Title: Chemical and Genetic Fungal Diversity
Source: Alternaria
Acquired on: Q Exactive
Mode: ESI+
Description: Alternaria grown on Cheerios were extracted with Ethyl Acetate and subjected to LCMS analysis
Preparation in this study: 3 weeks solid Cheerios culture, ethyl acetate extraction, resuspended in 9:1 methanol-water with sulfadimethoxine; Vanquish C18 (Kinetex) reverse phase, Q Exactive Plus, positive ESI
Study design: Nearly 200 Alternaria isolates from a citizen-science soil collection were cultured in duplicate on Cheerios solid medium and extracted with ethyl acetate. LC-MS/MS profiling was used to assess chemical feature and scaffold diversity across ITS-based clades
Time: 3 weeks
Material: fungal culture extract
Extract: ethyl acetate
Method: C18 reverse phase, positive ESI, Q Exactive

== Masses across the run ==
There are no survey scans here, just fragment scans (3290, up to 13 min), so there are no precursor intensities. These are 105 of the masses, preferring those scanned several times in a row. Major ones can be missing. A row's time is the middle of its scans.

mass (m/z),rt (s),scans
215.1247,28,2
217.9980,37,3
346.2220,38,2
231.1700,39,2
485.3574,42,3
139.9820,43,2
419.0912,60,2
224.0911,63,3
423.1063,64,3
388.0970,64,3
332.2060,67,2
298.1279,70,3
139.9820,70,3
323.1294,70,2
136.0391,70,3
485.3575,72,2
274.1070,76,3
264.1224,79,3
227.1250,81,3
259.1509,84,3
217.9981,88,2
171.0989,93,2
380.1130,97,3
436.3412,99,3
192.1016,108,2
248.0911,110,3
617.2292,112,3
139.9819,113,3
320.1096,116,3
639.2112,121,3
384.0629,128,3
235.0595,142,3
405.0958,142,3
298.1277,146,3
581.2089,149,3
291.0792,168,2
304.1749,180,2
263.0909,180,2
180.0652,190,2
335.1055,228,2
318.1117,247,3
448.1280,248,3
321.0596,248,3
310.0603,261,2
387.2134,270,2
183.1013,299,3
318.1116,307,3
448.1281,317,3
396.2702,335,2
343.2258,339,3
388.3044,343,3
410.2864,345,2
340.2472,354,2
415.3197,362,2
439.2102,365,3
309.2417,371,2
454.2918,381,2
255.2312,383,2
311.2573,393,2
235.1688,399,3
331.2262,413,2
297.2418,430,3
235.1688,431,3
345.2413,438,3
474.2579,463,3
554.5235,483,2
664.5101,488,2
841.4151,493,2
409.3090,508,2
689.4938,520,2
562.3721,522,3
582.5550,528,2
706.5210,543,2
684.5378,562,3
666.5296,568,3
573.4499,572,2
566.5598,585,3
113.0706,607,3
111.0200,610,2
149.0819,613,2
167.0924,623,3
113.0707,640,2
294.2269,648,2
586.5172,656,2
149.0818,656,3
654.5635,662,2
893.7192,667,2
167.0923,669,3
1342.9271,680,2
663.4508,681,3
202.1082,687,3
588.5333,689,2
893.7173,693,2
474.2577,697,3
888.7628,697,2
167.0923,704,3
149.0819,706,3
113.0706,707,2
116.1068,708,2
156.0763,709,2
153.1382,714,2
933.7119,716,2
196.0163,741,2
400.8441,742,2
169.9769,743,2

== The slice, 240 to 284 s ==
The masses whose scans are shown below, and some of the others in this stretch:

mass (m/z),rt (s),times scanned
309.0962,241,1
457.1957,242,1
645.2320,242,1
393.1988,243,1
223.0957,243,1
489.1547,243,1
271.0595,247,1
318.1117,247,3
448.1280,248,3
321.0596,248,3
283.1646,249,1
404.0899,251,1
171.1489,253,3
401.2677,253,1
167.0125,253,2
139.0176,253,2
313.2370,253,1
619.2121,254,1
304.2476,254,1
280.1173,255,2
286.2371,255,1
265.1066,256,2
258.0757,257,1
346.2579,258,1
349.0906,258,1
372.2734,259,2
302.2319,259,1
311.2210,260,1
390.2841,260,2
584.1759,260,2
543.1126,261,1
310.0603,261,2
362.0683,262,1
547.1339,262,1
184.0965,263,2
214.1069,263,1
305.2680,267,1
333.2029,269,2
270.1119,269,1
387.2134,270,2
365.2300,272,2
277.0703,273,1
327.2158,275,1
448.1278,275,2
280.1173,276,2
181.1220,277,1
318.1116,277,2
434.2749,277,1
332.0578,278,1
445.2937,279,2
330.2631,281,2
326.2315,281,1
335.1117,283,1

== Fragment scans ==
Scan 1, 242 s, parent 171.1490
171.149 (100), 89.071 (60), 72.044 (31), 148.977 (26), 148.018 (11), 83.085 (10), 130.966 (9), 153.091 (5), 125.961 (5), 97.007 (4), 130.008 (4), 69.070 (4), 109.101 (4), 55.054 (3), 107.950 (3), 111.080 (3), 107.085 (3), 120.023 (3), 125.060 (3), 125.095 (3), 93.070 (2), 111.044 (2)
[M+H]+ of C9H18N2O; a weak lead is 3-Cyclohexyl-1,1-dimethylurea, CN(C)C(=O)NC1CCCCC1 or something close to it.
Peaks:
55.054: C4H7+
69.070: C5H9+
72.044: C3H6NO+ loss of C6H13N
83.085: C6H11+ loss of C3H8N2O
89.071: C3H9N2O+ loss of C6H10
93.070: C7H9+
107.085: C8H11+
109.101: C8H13+ loss of CH6N2O
111.080: C7H11O+ loss of C2H8N2
125.095: C8H13O+ loss of CH6N2
171.149: C9H19N2O+ precursor
Structure candidates for C9H18N2O [M+H]+, most likely first:
3-Cyclohexyl-1,1-dimethylurea, CN(C)C(=O)NC1CCCCC1 48%
not listed 52%

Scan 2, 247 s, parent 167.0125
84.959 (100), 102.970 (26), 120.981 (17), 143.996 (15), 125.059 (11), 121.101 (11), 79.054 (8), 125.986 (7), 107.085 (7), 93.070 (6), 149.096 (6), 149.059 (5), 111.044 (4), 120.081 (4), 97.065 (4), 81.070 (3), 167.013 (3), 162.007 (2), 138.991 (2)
Likely inorganic or metal-containing ion.

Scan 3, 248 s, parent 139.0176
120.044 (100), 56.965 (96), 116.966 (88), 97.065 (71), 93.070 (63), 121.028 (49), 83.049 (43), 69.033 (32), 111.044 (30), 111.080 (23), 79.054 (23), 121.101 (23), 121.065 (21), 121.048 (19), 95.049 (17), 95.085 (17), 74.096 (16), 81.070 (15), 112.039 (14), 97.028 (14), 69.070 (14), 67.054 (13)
Likely calcium adduct ion: CaC4H7N2O+. A better scan would help confirm this.

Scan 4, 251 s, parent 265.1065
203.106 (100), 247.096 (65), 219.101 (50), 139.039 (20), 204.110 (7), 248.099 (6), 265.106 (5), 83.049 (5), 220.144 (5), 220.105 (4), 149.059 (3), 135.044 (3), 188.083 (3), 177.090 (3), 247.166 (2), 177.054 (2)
Ion C14H17O5+, likely [M+H]+ of C14H16O5; structure open.
Peaks:
83.049: C5H7O+
139.039: C7H7O3+
203.106: C13H15O2+ loss of CH2O3
219.101: C13H15O3+ loss of CH2O2
247.096: C14H15O4+ loss of H2O
265.106: C14H17O5+ precursor
Structure candidates for C14H16O5 [M+H]+, most likely first:
Infectopyrone, COc1cc(C(C)=CC(C)=CC(=O)O)oc(=O)c1C 24%
COc1cc(C(C)C2OC(=O)C=C2C)oc(=O)c1C 9%
not listed 67%

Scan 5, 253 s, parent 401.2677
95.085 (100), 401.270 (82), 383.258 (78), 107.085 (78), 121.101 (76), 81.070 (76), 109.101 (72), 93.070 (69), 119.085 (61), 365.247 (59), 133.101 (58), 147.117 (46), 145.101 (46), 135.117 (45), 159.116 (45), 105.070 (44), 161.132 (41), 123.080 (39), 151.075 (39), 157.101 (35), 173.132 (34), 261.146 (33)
The ion is C25H37O4+.
Peaks:
81.070: C6H9+
93.070: C7H9+
95.085: C7H11+
105.070: C8H9+
107.085: C8H11+
109.101: C8H13+
119.085: C9H11+
123.080: C8H11O+
133.101: C10H13+
135.117: C10H15+
145.101: C11H13+
147.117: C11H15+
151.075: C9H11O2+
157.101: C12H13+
159.116: C12H15+
161.132: C12H17+
173.132: C13H17+
365.247: C25H33O2+ loss of 2 H2O
383.258: C25H35O3+ loss of H2O
401.270: C25H37O4+ precursor

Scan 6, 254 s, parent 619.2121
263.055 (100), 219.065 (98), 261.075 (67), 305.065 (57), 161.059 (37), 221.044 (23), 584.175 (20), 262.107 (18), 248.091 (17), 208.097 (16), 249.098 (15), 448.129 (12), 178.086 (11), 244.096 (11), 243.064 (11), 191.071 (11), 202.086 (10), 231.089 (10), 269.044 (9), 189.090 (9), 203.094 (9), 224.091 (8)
Neutral losses: H2O + NH3 to 584.175. Ranked ion formulas (unconfirmed): C29H35N2O13+ 0.20. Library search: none.

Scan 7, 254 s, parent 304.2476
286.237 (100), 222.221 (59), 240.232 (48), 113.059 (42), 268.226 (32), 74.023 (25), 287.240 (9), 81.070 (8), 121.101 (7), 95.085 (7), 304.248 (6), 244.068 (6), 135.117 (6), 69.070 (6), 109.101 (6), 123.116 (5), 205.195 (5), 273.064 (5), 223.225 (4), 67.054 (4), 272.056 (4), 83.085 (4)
Ion C16H34NO4+, likely [M+H]+ of C16H33NO4; structure open.
Peaks:
67.054: C5H7+
69.070: C5H9+
74.023: C2H4NO2+
81.070: C6H9+
95.085: C7H11+
109.101: C8H13+
113.059: C6H9O2+
123.116: C9H15+
135.117: C10H15+
205.195: C15H25+
222.221: C15H28N+
240.232: C15H30NO+ loss of CH2O2 + H2O
268.226: C16H30NO2+ loss of 2 H2O
286.237: C16H32NO3+ loss of H2O
304.248: C16H34NO4+ precursor

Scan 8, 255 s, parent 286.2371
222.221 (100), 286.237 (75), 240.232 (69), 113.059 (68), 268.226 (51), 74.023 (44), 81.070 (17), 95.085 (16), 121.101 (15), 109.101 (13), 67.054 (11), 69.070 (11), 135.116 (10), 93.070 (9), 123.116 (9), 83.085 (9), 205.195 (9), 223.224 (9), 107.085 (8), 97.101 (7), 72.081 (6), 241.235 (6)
Comes out with scan 7, and together they fit one molecule, C16H33NO4, as [M+H]+ there and [M+H-H2O]+ here. That would make the ion C16H32NO3+.
Peaks:
67.054: C5H7+
69.070: C5H9+
72.081: C4H10N+
74.023: C2H4NO2+
81.070: C6H9+
83.085: C6H11+
93.070: C7H9+
95.085: C7H11+
97.101: C7H13+
107.085: C8H11+
109.101: C8H13+
113.059: C6H9O2+
123.116: C9H15+
135.116: C10H15+
205.195: C15H25+
222.221: C15H28N+ loss of CH2O2 + H2O
240.232: C15H30NO+ loss of CH2O2
268.226: C16H30NO2+ loss of H2O
286.237: C16H32NO3+ precursor

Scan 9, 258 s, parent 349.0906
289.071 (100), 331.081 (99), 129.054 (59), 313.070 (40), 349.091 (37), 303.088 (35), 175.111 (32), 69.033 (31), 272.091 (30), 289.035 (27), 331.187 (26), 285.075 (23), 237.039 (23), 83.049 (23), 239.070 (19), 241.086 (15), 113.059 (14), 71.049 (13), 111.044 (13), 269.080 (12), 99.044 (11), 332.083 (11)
Ion C17H17O8+, likely [M+H]+ of C17H16O8; structure open.
Peaks:
69.033: C4H5O+
71.049: C4H7O+
83.049: C5H7O+
99.044: C5H7O2+
111.044: C6H7O2+
113.059: C6H9O2+
129.054: C6H9O3+
237.039: C11H9O6+
239.070: C15H11O3+
241.086: C15H13O3+
269.080: C16H13O4+ loss of CH4O4
285.075: C16H13O5+ loss of CH2O2 + H2O
289.071: C15H13O6+ loss of C2H4O2
313.070: C17H13O6+ loss of 2 H2O
331.081: C17H15O7+ loss of H2O
349.091: C17H17O8+ precursor
Structure candidates for C17H16O8 [M+H]+, most likely first:
COc1cc(O)c2c(c1)C(=O)C13CC(CC(=O)O)OC(C)C1(O3)C2=O (in silico) 9%
COc1cc(O)c(C(C=O)C(O)CO)c2oc(=O)c3c(c12)CCC3=O 6%
COC1=CC(=O)c2c(O)c3c(c(O)c2C1=O)OC(CC(C)=O)CC3O 5%
not listed 80%

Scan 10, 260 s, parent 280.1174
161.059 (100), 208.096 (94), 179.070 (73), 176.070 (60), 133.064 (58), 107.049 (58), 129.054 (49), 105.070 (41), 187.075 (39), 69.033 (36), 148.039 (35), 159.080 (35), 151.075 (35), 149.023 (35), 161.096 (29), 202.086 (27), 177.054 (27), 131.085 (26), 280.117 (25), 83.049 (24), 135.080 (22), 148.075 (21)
The ion is C14H18NO5+.
Peaks:
69.033: C4H5O+
83.049: C5H7O+
105.070: C8H9+
107.049: C7H7O+
129.054: C6H9O3+
131.085: C10H11+
133.064: C9H9O+
135.080: C9H11O+
148.039: C8H6NO2+
148.075: C9H10NO+
149.023: C8H5O3+
151.075: C9H11O2+
159.080: C11H11O+
161.059: C10H9O2+
161.096: C11H13O+
176.070: C10H10NO2+
177.054: C10H9O3+
179.070: C10H11O3+
187.075: C12H11O2+ loss of C2H7NO3
202.086: C12H12NO2+ loss of C2H6O3
208.096: C11H14NO3+ loss of C3H4O2
280.117: C14H18NO5+ precursor
Structure candidates, most likely first:
C=C1C(O)C2(C(=O)N1OC)C(=CCC)C=CC(=O)C2O as [M+H]+ 32%
CCC=C1C=CC(=O)C(O)C12C(=O)N(OC)C1(C)OC21 as [M+H]+ 8%
CC=CC1C=CC(=O)C(O)C12C(=O)N(OC)C(C)(O)C2O as [M+H-H2O]+ 4%
not listed 56%

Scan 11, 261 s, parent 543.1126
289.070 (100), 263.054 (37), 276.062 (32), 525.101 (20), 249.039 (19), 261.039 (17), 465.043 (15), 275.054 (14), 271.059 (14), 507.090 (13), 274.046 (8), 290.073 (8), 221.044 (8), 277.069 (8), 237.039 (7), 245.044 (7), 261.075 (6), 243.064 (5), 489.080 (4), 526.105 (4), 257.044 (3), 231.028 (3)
Best ion formula, uncertain: C26H23O13+.
Peaks:
221.044: C11H9O5+
237.039: C11H9O6+
243.064: C14H11O4+
245.044: C13H9O5+
249.039: C12H9O6+
261.039: C13H9O6+
261.075: C14H13O5+
263.054: C13H11O6+
271.059: C15H11O5+
275.054: C14H11O6+
276.062: C14H12O6+•
289.070: C15H13O6+
465.043: C23H13O11+
489.080: C26H17O10+ loss of 3 H2O
507.090: C26H19O11+ loss of 2 H2O
525.101: C26H21O12+ loss of H2O

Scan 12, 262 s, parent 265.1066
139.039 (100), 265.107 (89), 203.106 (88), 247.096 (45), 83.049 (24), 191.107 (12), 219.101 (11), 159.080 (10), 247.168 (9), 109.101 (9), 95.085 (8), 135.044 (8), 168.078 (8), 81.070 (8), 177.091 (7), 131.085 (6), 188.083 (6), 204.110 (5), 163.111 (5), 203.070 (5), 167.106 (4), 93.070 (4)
The ion is C14H17O5+.
Peaks:
81.070: C6H9+
83.049: C5H7O+
93.070: C7H9+
95.085: C7H11+
109.101: C8H13+
131.085: C10H11+
135.044: C8H7O2+
139.039: C7H7O3+
159.080: C11H11O+
163.111: C11H15O+
167.106: C10H15O2+ loss of C4H2O3
177.091: C11H13O2+ loss of C3H4O3
191.107: C12H15O2+ loss of C2H2O3
203.070: C12H11O3+ loss of C2H6O2
203.106: C13H15O2+ loss of CH2O3
219.101: C13H15O3+ loss of CH2O2
247.096: C14H15O4+ loss of H2O
265.107: C14H17O5+ precursor

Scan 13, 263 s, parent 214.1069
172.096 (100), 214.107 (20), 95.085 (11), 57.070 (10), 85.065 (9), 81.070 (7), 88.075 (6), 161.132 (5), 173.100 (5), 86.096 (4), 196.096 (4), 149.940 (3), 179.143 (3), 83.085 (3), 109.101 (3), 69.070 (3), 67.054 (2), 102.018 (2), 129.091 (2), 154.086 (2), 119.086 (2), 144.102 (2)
The ion is C10H16NO4+.
Peaks:
57.070: C4H9+
81.070: C6H9+
85.065: C5H9O+
88.075: C4H10NO+
95.085: C7H11+
172.096: C8H14NO3+ loss of C2H2O
214.107: C10H16NO4+ precursor

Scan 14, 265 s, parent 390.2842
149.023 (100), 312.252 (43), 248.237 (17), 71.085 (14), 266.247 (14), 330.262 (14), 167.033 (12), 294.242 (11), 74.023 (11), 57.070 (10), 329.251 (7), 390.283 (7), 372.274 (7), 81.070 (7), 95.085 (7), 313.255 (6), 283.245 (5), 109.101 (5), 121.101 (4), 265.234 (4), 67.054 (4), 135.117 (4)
Ion C20H40NO6+, likely [M+H]+ of C20H39NO6; structure open.
Peaks:
57.070: C4H9+
71.085: C5H11+
74.023: C2H4NO2+
81.070: C6H9+
95.085: C7H11+
109.101: C8H13+
149.023: C8H5O3+
167.033: C8H7O4+
248.237: C17H30N+
266.247: C17H32NO+
294.242: C18H32NO2+
312.252: C18H34NO3+ loss of C2H6O3
330.262: C18H36NO4+ loss of C2H4O2
372.274: C20H38NO5+ loss of H2O
390.283: C20H40NO6+ precursor

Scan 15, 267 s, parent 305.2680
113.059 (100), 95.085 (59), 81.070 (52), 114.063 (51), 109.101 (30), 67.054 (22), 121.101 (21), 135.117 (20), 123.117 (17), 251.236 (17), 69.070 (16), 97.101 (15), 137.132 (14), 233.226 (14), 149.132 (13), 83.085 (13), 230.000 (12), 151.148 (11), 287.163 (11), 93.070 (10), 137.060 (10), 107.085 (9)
Ion C17H37O4+, likely [M+H]+ of C17H36O4; structure open.
Peaks:
67.054: C5H7+
69.070: C5H9+
81.070: C6H9+
83.085: C6H11+
93.070: C7H9+
95.085: C7H11+
97.101: C7H13+
107.085: C8H11+
109.101: C8H13+
113.059: C6H9O2+
123.117: C9H15+
135.117: C10H15+
137.132: C10H17+
149.132: C11H17+
151.148: C11H19+
233.226: C17H29+
251.236: C17H31O+ loss of 3 H2O

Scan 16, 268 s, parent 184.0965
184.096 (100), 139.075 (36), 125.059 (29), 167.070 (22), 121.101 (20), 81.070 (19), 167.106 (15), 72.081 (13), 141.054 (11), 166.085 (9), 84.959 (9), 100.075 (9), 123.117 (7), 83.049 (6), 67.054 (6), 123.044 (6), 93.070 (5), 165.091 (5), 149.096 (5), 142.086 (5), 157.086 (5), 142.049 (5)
Ion C9H14NO3+, likely [M+H]+ of C9H13NO3; structure open.
Peaks:
67.054: C5H7+
72.081: C4H10N+
81.070: C6H9+
83.049: C5H7O+
93.070: C7H9+ loss of C2H5NO3
100.075: C5H10NO+ loss of C4H4O2
123.044: C7H7O2+ loss of C2H7NO
125.059: C7H9O2+ loss of C2H5NO
139.075: C8H11O2+ loss of CH3NO
141.054: C7H9O3+ loss of C2H5N
142.049: C6H8NO3+ loss of C3H6
142.086: C7H12NO2+ loss of C2H2O
157.086: C8H13O3+ loss of HCN
166.085: C9H12NO2+ loss of H2O
167.070: C9H11O3+ loss of NH3
184.096: C9H14NO3+ precursor
Structure candidates for C9H13NO3 [M+H]+, most likely first:
3-Aipta, CC(=O)C1=C(O)C(C(C)C)NC1=O 20%
not listed 80%

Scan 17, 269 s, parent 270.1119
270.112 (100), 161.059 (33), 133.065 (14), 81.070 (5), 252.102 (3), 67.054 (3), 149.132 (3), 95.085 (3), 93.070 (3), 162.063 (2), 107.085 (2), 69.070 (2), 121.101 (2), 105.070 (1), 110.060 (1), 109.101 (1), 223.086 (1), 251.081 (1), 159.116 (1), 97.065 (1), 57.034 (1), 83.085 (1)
The ion is C16H16NO3+. Class: Cinnamic acids and derivatives.
Peaks:
67.054: C5H7+
69.070: C5H9+
81.070: C6H9+
93.070: C7H9+
95.085: C7H11+
105.070: C8H9+
107.085: C8H11+
110.060: C6H8NO+
133.065: C9H9O+
161.059: C10H9O2+
270.112: C16H16NO3+ precursor

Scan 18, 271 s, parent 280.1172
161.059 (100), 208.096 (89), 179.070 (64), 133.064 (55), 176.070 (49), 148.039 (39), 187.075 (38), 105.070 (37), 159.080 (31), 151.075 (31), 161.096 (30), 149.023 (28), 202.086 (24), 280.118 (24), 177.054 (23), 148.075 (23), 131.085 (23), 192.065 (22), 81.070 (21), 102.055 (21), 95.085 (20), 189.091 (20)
The ion is C14H18NO5+.
Peaks:
81.070: C6H9+
95.085: C7H11+
102.055: C4H8NO2+
105.070: C8H9+
131.085: C10H11+
133.064: C9H9O+
148.039: C8H6NO2+
148.075: C9H10NO+
149.023: C8H5O3+
151.075: C9H11O2+
159.080: C11H11O+
161.059: C10H9O2+
161.096: C11H13O+
176.070: C10H10NO2+
177.054: C10H9O3+
179.070: C10H11O3+
187.075: C12H11O2+ loss of C2H7NO3
189.091: C12H13O2+ loss of C2H5NO3
192.065: C10H10NO3+ loss of C4H8O2
202.086: C12H12NO2+ loss of C2H6O3
208.096: C11H14NO3+ loss of C3H4O2
280.118: C14H18NO5+ precursor
Structure candidates, most likely first:
C=C1C(O)C2(C(=O)N1OC)C(=CCC)C=CC(=O)C2O as [M+H]+ 32%
CCC=C1C=CC(=O)C(O)C12C(=O)N(OC)C1(C)OC21 as [M+H]+ 8%
CC=CC1C=CC(=O)C(O)C12C(=O)N(OC)C(C)(O)C2O as [M+H-H2O]+ 4%
not listed 56%

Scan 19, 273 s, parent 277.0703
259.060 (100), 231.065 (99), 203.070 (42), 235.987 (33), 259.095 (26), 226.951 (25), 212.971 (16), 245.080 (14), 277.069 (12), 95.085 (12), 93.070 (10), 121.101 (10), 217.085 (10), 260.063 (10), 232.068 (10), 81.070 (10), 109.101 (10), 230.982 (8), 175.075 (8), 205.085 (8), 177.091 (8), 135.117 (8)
Ion C14H13O6+, likely [M+H]+ of C14H12O6; structure open.
Peaks:
81.070: C6H9+
93.070: C7H9+
175.075: C11H11O2+
177.091: C11H13O2+ loss of C3O4
203.070: C12H11O3+ loss of C2H2O3
205.085: C12H13O3+ loss of C2O3
231.065: C13H11O4+ loss of CH2O2
259.060: C14H11O5+ loss of H2O
277.069: C14H13O6+ precursor

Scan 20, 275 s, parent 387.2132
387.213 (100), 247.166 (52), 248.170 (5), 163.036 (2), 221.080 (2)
Ion C21H32NaO5+, likely [M+Na]+ of C21H32O5; structure open.
Peaks:
163.036: C7H8NaO3+
247.166: C14H24NaO2+
387.213: C21H32NaO5+ precursor
Structure candidates for C21H32O5 [M+Na]+, most likely first:
Talarolutin B, CC1CC(=O)C2=C(O1)OC1(C)CCC3C(C)(C)C(O)CC(O)C3(C)C1C2 22%
Tricycloalternarene 6a, CC(CCC(O)C(C)(C)O)C1=CCC2(C)OC3=C(CC12)C(=O)CCC3O 11%
Tricycloalternarene E, CC(CO)CCCC(C)C1=CCC2(C)OC3=C(CC12O)C(=O)C(O)CC3 11%
Tricycloalternarene 6b, CC(CCC(O)C(C)(C)O)C1=CCC2(C)OC3=C(CC12)C(=O)C(O)CC3 8%
not listed 48%

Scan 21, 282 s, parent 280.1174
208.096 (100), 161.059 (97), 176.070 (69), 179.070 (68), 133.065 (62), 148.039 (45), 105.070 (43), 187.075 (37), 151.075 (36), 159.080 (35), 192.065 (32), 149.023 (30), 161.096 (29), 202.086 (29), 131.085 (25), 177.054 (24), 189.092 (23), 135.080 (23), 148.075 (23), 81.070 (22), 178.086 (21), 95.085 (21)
The ion is C14H18NO5+.
Peaks:
81.070: C6H9+
95.085: C7H11+
105.070: C8H9+
131.085: C10H11+
133.065: C9H9O+
135.080: C9H11O+
148.039: C8H6NO2+
148.075: C9H10NO+
149.023: C8H5O3+
151.075: C9H11O2+
159.080: C11H11O+
161.059: C10H9O2+
161.096: C11H13O+
176.070: C10H10NO2+
177.054: C10H9O3+
178.086: C10H12NO2+
179.070: C10H11O3+
187.075: C12H11O2+ loss of C2H7NO3
189.092: C12H13O2+ loss of C2H5NO3
192.065: C10H10NO3+ loss of C4H8O2
202.086: C12H12NO2+ loss of C2H6O3
208.096: C11H14NO3+ loss of C3H4O2
Structure candidates, most likely first:
C=C1C(O)C2(C(=O)N1OC)C(=CCC)C=CC(=O)C2O as [M+H]+ 32%
CCC=C1C=CC(=O)C(O)C12C(=O)N(OC)C1(C)OC21 as [M+H]+ 8%
CC=CC1C=CC(=O)C(O)C12C(=O)N(OC)C(C)(O)C2O as [M+H-H2O]+ 4%
not listed 56%

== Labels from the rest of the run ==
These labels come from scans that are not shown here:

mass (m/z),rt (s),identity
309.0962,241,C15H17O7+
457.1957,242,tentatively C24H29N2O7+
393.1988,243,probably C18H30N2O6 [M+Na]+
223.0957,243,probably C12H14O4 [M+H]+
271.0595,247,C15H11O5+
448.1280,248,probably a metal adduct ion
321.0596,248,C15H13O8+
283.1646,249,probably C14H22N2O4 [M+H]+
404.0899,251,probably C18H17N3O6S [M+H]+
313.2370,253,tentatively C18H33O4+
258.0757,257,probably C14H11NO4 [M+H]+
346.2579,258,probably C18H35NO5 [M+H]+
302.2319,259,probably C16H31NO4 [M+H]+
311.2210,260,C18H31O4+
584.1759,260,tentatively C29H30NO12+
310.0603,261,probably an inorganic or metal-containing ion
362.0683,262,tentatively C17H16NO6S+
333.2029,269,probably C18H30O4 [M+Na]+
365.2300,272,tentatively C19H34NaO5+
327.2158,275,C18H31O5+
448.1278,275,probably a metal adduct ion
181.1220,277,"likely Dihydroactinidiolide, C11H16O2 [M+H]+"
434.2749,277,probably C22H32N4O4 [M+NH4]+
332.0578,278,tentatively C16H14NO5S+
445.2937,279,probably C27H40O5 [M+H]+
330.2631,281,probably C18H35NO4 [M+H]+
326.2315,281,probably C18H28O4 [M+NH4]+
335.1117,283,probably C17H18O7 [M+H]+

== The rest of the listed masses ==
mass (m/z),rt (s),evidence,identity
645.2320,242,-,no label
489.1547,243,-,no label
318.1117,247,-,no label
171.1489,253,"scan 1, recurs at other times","tentatively 3-Cyclohexyl-1,1-dimethylurea or an isomer, C9H18N2O [M+H]+ (perhaps background, or a peak's tail)"
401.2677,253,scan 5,C25H37O4+
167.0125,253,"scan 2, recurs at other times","probably an inorganic or metal-containing ion (perhaps background, or a peak's tail)"
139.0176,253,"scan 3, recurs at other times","probably a calcium adduct ion (perhaps background, or a peak's tail)"
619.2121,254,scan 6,no label
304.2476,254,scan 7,probably C16H33NO4 [M+H]+
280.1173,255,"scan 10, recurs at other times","C14H18NO5+ (perhaps background, or a peak's tail)"
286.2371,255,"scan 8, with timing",probably [M+H-H2O]+ of the molecule that gives 304.2476 (C16H33NO4)
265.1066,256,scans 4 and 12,probably C14H16O5 [M+H]+
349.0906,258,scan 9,probably C17H16O8 [M+H]+
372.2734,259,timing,probably [M+H-H2O]+ of the molecule that gives 390.2841 (C20H39NO6)
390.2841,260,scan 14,probably C20H39NO6 [M+H]+
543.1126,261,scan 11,tentatively C26H23O13+
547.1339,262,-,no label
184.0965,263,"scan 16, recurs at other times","probably C9H13NO3 [M+H]+ (perhaps background, or a peak's tail)"
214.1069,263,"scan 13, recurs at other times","C10H16NO4+ (perhaps background, or a peak's tail)"
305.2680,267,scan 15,probably C17H36O4 [M+H]+
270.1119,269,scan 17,C16H16NO3+
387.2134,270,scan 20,probably C21H32O5 [M+Na]+
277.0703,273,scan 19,probably C14H12O6 [M+H]+
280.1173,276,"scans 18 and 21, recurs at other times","C14H18NO5+ (perhaps background, or a peak's tail)"
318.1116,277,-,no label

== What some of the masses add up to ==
- At 254 s, 2 masses probably come from one molecule, C16H33NO4: 304.2476 [M+H]+ and 286.2371 [M+H-H2O]+.
- At 260 s, 2 masses probably come from one molecule, C20H39NO6: 390.2841 [M+H]+ and 372.2734 [M+H-H2O]+.